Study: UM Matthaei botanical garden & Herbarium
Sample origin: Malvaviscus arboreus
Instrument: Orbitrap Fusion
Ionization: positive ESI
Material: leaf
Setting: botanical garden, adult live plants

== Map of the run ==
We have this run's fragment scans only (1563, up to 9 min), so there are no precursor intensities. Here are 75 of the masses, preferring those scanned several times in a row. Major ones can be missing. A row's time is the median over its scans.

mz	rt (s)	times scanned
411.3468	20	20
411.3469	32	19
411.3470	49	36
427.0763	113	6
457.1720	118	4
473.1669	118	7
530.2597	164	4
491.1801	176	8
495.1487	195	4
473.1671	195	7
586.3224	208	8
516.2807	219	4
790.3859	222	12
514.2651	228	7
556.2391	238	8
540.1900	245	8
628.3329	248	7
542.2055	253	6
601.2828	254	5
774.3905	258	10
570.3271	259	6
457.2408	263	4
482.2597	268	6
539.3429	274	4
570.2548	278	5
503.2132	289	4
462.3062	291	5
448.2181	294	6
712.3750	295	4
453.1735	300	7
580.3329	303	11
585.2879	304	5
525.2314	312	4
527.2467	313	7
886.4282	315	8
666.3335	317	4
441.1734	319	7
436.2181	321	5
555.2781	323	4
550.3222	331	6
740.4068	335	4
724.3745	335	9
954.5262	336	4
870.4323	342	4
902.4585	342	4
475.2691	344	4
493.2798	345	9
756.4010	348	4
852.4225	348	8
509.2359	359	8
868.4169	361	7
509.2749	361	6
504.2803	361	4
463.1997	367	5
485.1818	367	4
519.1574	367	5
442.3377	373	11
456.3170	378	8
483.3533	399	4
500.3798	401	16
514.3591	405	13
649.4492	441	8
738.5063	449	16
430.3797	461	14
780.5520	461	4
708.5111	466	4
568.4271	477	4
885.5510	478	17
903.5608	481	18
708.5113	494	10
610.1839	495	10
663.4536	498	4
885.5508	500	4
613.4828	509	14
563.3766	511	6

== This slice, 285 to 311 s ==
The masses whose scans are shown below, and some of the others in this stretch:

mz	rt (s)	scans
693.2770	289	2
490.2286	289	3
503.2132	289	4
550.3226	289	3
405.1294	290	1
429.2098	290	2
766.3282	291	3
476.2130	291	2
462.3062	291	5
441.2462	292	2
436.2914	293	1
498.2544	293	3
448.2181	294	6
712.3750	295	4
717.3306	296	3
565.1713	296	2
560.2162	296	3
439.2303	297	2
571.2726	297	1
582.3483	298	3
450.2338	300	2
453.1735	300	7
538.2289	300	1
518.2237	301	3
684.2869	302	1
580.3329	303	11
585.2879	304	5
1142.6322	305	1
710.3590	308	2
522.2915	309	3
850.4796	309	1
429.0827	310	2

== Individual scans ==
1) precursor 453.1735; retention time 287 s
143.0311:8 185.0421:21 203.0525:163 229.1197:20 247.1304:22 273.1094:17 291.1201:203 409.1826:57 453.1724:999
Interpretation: Likely formula C20H30O10 ([M+Na]+, ion C20H30NaO10+). Estimated probability 0.99.

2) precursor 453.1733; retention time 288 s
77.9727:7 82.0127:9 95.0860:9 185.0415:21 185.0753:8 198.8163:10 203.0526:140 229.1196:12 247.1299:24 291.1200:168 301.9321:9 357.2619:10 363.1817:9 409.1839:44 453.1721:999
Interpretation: Likely formula C20H30O10 ([M+Na]+, ion C20H30NaO10+). Estimated probability 0.97.

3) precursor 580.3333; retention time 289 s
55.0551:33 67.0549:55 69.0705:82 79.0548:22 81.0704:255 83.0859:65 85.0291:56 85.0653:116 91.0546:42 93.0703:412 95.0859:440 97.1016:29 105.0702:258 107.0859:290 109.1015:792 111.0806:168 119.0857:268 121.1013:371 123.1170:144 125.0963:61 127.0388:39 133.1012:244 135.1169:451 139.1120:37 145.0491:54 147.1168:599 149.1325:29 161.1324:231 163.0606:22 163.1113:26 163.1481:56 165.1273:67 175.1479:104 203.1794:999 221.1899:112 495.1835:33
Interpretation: Likely formula C27H46O12 ([M+NH4]+, ion C27H50NO12+). Estimated probability 0.99. Likely class: Prenol lipids.

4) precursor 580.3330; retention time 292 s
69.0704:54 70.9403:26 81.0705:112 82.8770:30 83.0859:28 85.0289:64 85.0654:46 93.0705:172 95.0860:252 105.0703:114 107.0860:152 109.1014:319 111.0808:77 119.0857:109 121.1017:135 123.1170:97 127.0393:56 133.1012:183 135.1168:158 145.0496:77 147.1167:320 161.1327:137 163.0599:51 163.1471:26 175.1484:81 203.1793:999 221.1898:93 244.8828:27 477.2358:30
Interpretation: Likely formula C27H46O12 ([M+NH4]+, ion C27H50NO12+). Estimated probability 0.99.

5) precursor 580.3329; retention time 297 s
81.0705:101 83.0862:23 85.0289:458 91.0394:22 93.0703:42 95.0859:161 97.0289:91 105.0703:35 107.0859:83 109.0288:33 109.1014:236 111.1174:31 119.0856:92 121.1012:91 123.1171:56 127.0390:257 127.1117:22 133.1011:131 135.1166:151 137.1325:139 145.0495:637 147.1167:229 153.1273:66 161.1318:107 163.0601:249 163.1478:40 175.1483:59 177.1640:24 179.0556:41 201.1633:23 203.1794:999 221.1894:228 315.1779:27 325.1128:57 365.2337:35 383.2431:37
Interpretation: Likely formula C27H46O12 ([M+NH4]+, ion C27H50NO12+). Estimated probability 0.98.

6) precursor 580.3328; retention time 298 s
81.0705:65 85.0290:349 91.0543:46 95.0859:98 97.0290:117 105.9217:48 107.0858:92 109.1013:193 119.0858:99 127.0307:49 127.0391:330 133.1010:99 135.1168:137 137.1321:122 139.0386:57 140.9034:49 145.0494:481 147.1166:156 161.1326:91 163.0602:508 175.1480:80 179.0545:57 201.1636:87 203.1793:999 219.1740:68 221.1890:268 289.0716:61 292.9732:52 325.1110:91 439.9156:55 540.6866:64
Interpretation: Likely formula C27H46O12 ([M+NH4]+, ion C27H50NO12+). Estimated probability 0.96.

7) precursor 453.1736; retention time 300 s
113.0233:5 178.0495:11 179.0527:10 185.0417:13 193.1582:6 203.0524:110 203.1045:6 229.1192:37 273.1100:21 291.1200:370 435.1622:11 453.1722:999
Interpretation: Likely formula C20H30O10 ([M+Na]+, ion C20H30NaO10+). Estimated probability 0.96.

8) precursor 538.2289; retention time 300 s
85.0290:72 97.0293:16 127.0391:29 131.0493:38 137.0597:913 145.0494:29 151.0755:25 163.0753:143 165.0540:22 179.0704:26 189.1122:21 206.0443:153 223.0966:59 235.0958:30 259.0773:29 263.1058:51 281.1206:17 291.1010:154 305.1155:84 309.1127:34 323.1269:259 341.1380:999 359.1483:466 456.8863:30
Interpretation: Tentatively Matairesinoside, COc1cc(CC2COC(=O)C2Cc2ccc(OC3OC(CO)C(O)C(O)C3O)c(OC)c2)ccc1O or a related isomer (C26H32O11, [M+NH4]+). Estimated probability 0.53.

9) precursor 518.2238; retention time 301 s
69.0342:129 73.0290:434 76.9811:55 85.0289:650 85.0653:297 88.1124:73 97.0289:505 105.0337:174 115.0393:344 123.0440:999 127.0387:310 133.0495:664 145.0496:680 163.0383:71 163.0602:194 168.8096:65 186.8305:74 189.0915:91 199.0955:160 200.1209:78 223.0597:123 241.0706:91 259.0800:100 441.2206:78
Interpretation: Likely formula C23H32O12 ([M+NH4]+, ion C23H36NO12+). Estimated probability 0.97.

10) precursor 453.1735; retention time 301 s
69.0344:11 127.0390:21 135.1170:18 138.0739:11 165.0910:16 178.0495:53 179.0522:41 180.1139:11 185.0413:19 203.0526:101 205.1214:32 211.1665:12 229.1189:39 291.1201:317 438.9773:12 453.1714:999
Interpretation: Likely formula C20H30O10 ([M+Na]+, ion C20H30NaO10+). Estimated probability 0.90.

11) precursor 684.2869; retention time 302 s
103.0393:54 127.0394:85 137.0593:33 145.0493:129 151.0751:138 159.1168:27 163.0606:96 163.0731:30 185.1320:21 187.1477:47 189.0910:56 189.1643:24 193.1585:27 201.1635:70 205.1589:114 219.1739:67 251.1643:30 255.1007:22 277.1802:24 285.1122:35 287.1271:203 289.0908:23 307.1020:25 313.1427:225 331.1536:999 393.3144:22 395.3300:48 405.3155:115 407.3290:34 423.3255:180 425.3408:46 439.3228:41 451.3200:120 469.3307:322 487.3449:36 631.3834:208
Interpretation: Likely formula C32H42O15 ([M+NH4]+, ion C32H46NO15+). Estimated probability 0.80.

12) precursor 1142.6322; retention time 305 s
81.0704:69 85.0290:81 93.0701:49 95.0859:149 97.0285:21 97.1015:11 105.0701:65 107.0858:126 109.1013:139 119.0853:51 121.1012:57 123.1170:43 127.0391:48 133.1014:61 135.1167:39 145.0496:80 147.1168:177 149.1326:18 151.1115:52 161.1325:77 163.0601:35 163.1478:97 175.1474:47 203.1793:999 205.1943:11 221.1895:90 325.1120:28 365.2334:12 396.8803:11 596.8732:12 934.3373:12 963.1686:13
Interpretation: This mass peaks at the same time as that of scan 3, and the two masses fit one molecule, C27H46O12, as [M+NH4]+ there and [2M+NH4]+ here. So this ion is probably C54H96NO24+.
Ranked candidates for C54H92O24 [M+NH4]+:
  C=C(C)C(O)CCC(C)(OC1OC(COC2OC(CO)C(O)C(O)C2O)C(O)C(O)C1O)C1CCC2(C)C1C(O)CC1C3(C)CCC(OC4OC(CO)C(O)C(O)C4OC4OC(CO)C(O)C(O)C4O)C(C)(C)C3CCC12C, p=0.04
  Notoginsenoside A, CC(C)(O)C=CCC(C)(OC1OC(COC2OC(CO)C(O)C(O)C2O)C(O)C(O)C1O)C1CCC2(C)C1C(O)CC1C3(C)CCC(OC4OC(CO)C(O)C(O)C4OC4OC(CO)C(O)C(O)C4O)C(C)(C)C3CCC12C, p=0.04
  Siamenoside I, CC(CCC(OC1OC(COC2OC(CO)C(O)C(O)C2O)C(O)C(O)C1OC1OC(CO)C(O)C(O)C1O)C(C)(C)O)C1CCC2(C)C3CC=C4C(CCC(OC5OC(CO)C(O)C(O)C5O)C4(C)C)C3(C)C(O)CC12C, p=0.03
  Mogroside IV-A, CC(CCC(OC1OC(COC2OC(CO)C(O)C(O)C2O)C(O)C(O)C1O)C(C)(C)O)C1CCC2(C)C3CC=C4C(CCC(OC5OC(COC6OC(CO)C(O)C(O)C6O)C(O)C(O)C5O)C4(C)C)C3(C)C(O)CC12C, p=0.03
  not listed, p=0.86

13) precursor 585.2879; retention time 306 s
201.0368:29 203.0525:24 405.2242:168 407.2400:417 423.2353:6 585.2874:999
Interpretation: This mass peaks at the same time as that of scan 3, and the two masses fit one molecule, C27H46O12, as [M+NH4]+ there and [M+Na]+ here. That would make the ion C27H46NaO12+.

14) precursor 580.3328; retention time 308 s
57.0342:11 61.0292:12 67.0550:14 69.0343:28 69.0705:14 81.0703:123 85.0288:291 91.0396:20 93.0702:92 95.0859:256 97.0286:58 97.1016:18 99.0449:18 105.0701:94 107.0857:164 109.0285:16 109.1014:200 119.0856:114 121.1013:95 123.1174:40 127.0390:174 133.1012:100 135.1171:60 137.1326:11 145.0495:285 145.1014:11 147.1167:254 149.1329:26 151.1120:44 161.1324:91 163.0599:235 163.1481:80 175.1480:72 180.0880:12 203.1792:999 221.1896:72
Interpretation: Likely formula C27H46O12 ([M+NH4]+, ion C27H50NO12+). Estimated probability 0.99.

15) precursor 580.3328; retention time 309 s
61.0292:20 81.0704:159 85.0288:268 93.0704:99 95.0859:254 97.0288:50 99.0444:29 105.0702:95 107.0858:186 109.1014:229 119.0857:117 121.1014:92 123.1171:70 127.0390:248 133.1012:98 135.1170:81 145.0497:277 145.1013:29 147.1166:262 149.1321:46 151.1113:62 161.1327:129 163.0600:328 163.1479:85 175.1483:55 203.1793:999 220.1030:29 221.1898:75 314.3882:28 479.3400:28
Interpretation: Likely formula C27H46O12 ([M+NH4]+, ion C27H50NO12+). Estimated probability 0.99.

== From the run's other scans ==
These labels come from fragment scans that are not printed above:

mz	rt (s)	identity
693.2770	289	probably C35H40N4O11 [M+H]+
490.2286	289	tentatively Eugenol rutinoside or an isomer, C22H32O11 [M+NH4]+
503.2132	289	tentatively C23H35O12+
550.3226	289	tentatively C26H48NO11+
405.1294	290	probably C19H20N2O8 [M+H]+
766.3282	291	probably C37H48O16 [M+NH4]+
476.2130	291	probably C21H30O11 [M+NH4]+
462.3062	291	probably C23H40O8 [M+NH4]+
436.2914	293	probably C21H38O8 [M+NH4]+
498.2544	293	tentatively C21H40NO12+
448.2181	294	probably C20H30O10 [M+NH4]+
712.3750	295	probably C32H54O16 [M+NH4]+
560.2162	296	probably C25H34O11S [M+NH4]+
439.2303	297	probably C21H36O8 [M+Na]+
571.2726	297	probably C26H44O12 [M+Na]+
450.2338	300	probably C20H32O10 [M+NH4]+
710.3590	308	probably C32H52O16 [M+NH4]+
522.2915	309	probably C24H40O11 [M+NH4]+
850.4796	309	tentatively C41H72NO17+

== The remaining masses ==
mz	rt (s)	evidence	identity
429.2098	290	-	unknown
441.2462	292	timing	probably [M+Na]+ of the molecule that gives 436.2914 (C21H38O8)
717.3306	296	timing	probably [M+Na]+ of the molecule that gives 712.3750 (C32H54O16)
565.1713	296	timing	probably [M+Na]+ of the molecule that gives 560.2162 (C25H34O11S)
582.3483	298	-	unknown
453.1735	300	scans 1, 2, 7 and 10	probably C20H30O10 [M+Na]+
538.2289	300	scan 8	tentatively Matairesinoside or an isomer, C26H32O11 [M+NH4]+
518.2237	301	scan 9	probably C23H32O12 [M+NH4]+
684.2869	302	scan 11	probably C32H42O15 [M+NH4]+
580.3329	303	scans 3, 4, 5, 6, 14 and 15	probably C27H46O12 [M+NH4]+
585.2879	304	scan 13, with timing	probably [M+Na]+ of the molecule that gives 580.3329 (C27H46O12)
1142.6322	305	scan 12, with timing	probably [2M+NH4]+ of the molecule that gives 580.3329 (C27H46O12)
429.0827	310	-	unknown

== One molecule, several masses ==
- At 293 s, 2 masses probably come from one molecule, C21H38O8: 436.2914 [M+NH4]+ and 441.2462 [M+Na]+.
- At 295 s, 2 masses probably come from one molecule, C32H54O16: 712.3750 [M+NH4]+ and 717.3306 [M+Na]+.
- At 296 s, 2 masses probably come from one molecule, C25H34O11S: 560.2162 [M+NH4]+ and 565.1713 [M+Na]+.
- At 303 s, 3 masses probably come from one molecule, C27H46O12: 580.3329 [M+NH4]+, 585.2879 [M+Na]+ and 1142.6322 [2M+NH4]+.